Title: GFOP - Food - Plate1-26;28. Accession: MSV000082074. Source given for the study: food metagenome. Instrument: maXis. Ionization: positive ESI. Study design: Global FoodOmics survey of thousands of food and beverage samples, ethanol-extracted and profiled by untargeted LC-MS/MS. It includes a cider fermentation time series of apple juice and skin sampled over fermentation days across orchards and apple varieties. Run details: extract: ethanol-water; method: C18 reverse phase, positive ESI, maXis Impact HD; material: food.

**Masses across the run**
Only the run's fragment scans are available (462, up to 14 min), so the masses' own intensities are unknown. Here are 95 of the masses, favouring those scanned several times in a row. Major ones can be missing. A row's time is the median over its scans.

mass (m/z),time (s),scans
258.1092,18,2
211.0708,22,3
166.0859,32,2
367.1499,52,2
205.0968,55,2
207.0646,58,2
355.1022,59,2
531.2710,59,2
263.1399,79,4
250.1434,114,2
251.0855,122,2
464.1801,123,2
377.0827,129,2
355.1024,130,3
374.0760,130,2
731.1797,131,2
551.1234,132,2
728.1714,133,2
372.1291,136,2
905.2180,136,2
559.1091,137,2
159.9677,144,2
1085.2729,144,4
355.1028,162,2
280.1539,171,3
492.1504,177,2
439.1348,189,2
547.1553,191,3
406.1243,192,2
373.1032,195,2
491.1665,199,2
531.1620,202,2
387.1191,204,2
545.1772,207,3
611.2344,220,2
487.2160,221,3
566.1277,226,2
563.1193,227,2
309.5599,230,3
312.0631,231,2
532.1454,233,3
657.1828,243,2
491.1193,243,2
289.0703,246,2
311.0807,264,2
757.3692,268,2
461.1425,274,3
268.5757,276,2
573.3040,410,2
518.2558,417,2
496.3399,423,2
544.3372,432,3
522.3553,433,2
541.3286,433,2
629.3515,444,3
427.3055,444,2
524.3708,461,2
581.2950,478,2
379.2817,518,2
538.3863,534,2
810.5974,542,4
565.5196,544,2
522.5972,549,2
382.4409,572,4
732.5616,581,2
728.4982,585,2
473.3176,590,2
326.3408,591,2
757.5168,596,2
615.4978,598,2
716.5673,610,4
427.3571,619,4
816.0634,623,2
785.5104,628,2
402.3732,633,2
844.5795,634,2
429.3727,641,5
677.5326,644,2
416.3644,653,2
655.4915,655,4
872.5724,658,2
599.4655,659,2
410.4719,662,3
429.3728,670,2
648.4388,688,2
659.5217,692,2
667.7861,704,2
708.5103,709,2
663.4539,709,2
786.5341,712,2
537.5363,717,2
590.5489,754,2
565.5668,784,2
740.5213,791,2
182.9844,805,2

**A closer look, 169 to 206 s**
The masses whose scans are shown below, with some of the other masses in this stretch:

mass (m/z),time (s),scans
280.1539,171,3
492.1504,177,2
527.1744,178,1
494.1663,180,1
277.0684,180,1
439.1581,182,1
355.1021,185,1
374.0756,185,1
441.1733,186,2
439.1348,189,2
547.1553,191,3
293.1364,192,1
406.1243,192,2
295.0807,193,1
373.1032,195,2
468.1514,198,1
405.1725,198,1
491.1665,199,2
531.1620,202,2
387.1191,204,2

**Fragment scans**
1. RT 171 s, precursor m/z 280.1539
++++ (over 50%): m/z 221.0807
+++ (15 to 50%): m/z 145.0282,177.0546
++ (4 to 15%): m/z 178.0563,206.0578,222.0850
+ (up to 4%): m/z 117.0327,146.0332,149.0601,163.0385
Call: Likely Feruloylcholine, COc1cc(C=CC(=O)OCC[N+](C)(C)C)ccc1O (C15H22NO4, [M]+). Likely class: Cinnamic acids and derivatives.
Ranked candidates for C15H22NO4 [M]+: 77% Feruloylcholine, COc1cc(C=CC(=O)OCC[N+](C)(C)C)ccc1O | 5% COc1ccc(C=CC(=O)OCC[N+](C)(C)C)cc1O | 18% other
Fragment ions: 221.0807 C12H13O4+ from *CCOC(=O)C=Cc1ccc(O)c(OC)c1 | 177.0546 C10H9O3+ feruloyl acylium | 145.0282 C9H5O2+

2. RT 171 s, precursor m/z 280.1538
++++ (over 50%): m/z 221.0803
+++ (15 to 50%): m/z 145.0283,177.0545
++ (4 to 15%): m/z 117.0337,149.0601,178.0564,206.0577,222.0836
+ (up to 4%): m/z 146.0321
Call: Likely Feruloylcholine, COc1cc(C=CC(=O)OCC[N+](C)(C)C)ccc1O (C15H22NO4, [M]+). Likely class: Cinnamic acids and derivatives.
Ranked candidates for C15H22NO4 [M]+: 77% Feruloylcholine, COc1cc(C=CC(=O)OCC[N+](C)(C)C)ccc1O | 5% COc1ccc(C=CC(=O)OCC[N+](C)(C)C)cc1O | 18% other
Fragment ions: 221.0803 C12H13O4+ from *CCOC(=O)C=Cc1ccc(O)c(OC)c1 | 177.0545 C10H9O3+ feruloyl acylium | 149.0601 C9H9O2+ from *C=Cc1ccc(O)c(OC)c1 | 145.0283 C9H5O2+ | 117.0337 C8H5O+ (loss of C7H17NO3)

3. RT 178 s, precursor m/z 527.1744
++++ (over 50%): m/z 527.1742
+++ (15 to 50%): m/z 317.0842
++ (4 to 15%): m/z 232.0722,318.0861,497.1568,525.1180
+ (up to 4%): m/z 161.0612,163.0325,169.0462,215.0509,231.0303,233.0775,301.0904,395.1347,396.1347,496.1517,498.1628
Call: C22H32NaO13+; most likely C22H32O13 as [M+Na]+. No structure assigned. Likely class: Organooxygen compounds.
Ranked candidates for C22H32O13 [M+Na]+: 17% COc1cc(C=CCO)cc(OC)c1OC1OC(CO)C(O)C(O)C1OC1OCC(O)(CO)C1O | 16% Tinosinen, COc1cc(C=CCO)cc(OC)c1OC1OC(CO)C(O)C(OC2OCC(O)(CO)C2O)C1O | 4% COc1cc(C=CCO)cc(OC)c1OC1OC(CO)C(O)C(OC2OCC(O)(OC)C2O)C1O | 63% other
Fragment ions: 527.1742 C22H32NaO13+ precursor | 496.1517 C21H29NaO12+• | 395.1347 C19H23O9+ | 317.0842 C11H18NaO9+ | 232.0722 C13H12O4+• | 169.0462 C6H10NaO4+

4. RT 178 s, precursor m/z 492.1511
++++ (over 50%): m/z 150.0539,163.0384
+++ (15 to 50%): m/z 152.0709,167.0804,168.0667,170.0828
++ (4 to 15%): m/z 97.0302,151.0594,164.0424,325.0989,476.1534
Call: C23H26NO11+; most likely C23H25NO11 as [M+H]+. No structure assigned.
Fragment ions: 163.0384 C9H7O3+ | 152.0709 C8H10NO2+ | 150.0539 C8H8NO2+

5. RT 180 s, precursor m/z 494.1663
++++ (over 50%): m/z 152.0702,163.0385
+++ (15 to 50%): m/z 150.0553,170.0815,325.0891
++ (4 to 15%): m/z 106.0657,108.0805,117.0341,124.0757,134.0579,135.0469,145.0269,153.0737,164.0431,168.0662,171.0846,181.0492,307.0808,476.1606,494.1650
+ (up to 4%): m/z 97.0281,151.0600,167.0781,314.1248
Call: Low-mass fragments fit 170.0815 C8H12NO3+, 124.0757 C7H10NO+, 108.0805 C7H10N+, 106.0657 C7H8N+. No formula scored well. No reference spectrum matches.

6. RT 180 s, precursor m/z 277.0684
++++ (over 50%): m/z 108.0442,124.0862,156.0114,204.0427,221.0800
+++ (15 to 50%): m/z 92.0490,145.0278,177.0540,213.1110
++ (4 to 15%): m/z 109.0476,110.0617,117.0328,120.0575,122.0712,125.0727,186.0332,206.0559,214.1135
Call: Low-mass fragments fit 124.0862 C6H10N3+, 108.0442 C6H6NO+, 92.0490 C6H6N+. No formula scored well. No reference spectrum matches.

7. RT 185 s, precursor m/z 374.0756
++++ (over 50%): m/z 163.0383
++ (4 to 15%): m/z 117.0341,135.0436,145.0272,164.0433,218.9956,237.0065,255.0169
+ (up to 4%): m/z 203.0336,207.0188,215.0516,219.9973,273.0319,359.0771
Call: No formula scored well. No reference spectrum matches.

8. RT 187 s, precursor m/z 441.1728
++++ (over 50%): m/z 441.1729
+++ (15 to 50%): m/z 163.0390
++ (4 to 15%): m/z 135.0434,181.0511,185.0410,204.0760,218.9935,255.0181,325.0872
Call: Tentative composition C19H30NaO10+. Another ion of the same compound would help confirm this.
Fragment ions: 441.1729 C19H30NaO10+ precursor | 325.0872 C13H18NaO8+ (loss of C6H12O2) | 204.0760 C10H13NaO3+• | 185.0410 C6H10NaO5+ | 163.0390 C9H7O3+ | 135.0434 C8H7O2+

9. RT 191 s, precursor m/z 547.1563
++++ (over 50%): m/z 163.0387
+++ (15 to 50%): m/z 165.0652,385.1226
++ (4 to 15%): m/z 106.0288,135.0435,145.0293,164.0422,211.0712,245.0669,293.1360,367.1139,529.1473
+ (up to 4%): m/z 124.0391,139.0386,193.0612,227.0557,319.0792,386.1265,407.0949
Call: Tentative formulas, best first: C17H33N4O12P2+, score 0.73. Top candidate: [M+H]+ of C17H32N4O12P2. Assuming C17H33N4O12P2+: assigned product ions: 529.1473 C17H31N4O11P2+, 293.1360 C10H22N4O4P+, 211.0712 C9H11N2O4+, 165.0652 C8H9N2O2+, 106.0288 C6H4NO+. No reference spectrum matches.

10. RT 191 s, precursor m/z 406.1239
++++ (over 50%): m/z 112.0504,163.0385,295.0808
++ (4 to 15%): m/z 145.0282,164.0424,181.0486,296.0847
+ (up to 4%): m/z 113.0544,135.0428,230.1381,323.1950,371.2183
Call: Tentative composition C18H20N3O8+. Likely class: Pyrimidine nucleosides.
Fragment ions: 295.0808 C14H15O7+ (loss of C4H5N3O) | 181.0486 C9H9O4+ | 163.0385 C9H7O3+ | 145.0282 C9H5O2+ | 112.0504 C4H6N3O+

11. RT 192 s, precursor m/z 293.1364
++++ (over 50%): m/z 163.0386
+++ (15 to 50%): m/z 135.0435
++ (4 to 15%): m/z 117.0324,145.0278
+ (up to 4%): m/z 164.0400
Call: No formula scored well. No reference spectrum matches.

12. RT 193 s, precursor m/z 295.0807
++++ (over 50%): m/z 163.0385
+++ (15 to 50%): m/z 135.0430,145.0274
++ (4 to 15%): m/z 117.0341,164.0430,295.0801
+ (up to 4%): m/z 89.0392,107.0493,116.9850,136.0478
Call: The ion is C14H15O7+.
Fragment ions: 295.0801 C14H15O7+ precursor | 163.0385 C9H7O3+ (loss of C5H8O4) | 145.0274 C9H5O2+ (loss of C5H10O5) | 135.0430 C8H7O2+ (loss of C6H8O5) | 117.0341 C8H5O+ (loss of C6H10O6)

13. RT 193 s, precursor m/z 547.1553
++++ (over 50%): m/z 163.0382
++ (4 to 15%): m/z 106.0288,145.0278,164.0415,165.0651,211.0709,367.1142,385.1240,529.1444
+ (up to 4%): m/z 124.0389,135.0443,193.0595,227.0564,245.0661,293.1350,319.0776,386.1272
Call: Tentative formulas, best first: C25H27N2O12+, score 0.55. Top candidate: [M+H]+ of C25H26N2O12. Assuming C25H27N2O12+: fragments: 529.1444 C25H25N2O11+, 385.1240 C16H21N2O9+, 367.1142 C16H19N2O8+, 211.0709 C9H11N2O4+, 165.0651 C8H9N2O2+, 163.0382 C9H7O3+, 145.0278 C9H5O2+, 106.0288 C6H4NO+. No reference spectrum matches.

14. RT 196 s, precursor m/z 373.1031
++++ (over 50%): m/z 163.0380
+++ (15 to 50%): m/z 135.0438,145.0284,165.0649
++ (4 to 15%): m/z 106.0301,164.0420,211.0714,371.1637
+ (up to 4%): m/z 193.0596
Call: C18H17N2O7+; most likely C18H16N2O7 as [M+H]+. No structure assigned.
Ranked candidates for C18H16N2O7 [M+H]+: 15% O=C(C=Cc1ccc(O)c(O)c1)OCC(NC(=O)c1cccnc1)C(=O)O (in silico) | 8% O=C(C=Cc1ccc(O)c(O)c1)NC(Cc1ccc([N+](=O)[O-])cc1)C(=O)O | 77% other
Fragment ions: 211.0714 C9H11N2O4+ (loss of C9H6O3) | 165.0649 C8H9N2O2+ | 163.0380 C9H7O3+ | 145.0284 C9H5O2+ | 135.0438 C8H7O2+

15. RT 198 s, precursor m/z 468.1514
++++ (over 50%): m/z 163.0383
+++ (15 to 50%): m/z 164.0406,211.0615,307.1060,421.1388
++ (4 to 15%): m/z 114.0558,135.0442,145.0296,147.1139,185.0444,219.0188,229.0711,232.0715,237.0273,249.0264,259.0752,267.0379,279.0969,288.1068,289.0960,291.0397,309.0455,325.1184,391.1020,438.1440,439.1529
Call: No formula scored well. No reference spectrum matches.

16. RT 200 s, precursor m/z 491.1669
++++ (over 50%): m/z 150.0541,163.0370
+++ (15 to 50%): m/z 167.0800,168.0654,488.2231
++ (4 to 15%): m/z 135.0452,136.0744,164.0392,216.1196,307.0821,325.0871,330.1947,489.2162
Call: Low-mass fragments fit 168.0654 C8H10NO3+. No formula scored well. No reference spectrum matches.

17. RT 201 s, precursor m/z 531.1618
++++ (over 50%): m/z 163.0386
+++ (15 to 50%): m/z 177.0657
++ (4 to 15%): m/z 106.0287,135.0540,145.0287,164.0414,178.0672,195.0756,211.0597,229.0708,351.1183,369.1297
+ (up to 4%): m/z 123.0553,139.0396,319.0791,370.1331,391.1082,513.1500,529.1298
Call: No formula scored well. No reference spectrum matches.

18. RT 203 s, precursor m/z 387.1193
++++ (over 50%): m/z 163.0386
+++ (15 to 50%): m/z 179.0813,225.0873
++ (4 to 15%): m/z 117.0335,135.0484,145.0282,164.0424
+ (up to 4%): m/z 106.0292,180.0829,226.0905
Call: Tentative composition C19H19N2O7+. Likely class: Carboxylic acids and derivatives.
Fragment ions: 225.0873 C10H13N2O4+ (loss of C9H6O3) | 179.0813 C9H11N2O2+ | 163.0386 C9H7O3+ | 145.0282 C9H5O2+ | 117.0335 C8H5O+

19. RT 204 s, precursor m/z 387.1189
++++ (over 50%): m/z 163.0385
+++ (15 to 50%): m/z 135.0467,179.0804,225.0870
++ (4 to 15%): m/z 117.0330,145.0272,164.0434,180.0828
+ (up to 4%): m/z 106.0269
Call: Tentative composition C19H19N2O7+.
Fragment ions: 225.0870 C10H13N2O4+ (loss of C9H6O3) | 179.0804 C9H11N2O2+ | 163.0385 C9H7O3+ | 145.0272 C9H5O2+ | 117.0330 C8H5O+

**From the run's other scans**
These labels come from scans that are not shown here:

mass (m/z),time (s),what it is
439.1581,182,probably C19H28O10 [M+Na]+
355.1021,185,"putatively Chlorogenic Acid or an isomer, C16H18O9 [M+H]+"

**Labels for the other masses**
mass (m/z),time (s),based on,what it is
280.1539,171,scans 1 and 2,"likely Feruloylcholine, C15H22NO4 [M]+"
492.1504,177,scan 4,probably C23H25NO11 [M+H]+
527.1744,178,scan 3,probably C22H32O13 [M+Na]+
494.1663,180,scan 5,no label
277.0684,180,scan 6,no label
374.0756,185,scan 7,no label
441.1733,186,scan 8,tentatively C19H30NaO10+
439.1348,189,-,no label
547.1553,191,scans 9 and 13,no label
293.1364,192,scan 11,no label
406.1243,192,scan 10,tentatively C18H20N3O8+
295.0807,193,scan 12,C14H15O7+
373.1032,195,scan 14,probably C18H16N2O7 [M+H]+
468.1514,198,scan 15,no label
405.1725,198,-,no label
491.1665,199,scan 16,no label
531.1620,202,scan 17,no label
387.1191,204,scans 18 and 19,tentatively C19H19N2O7+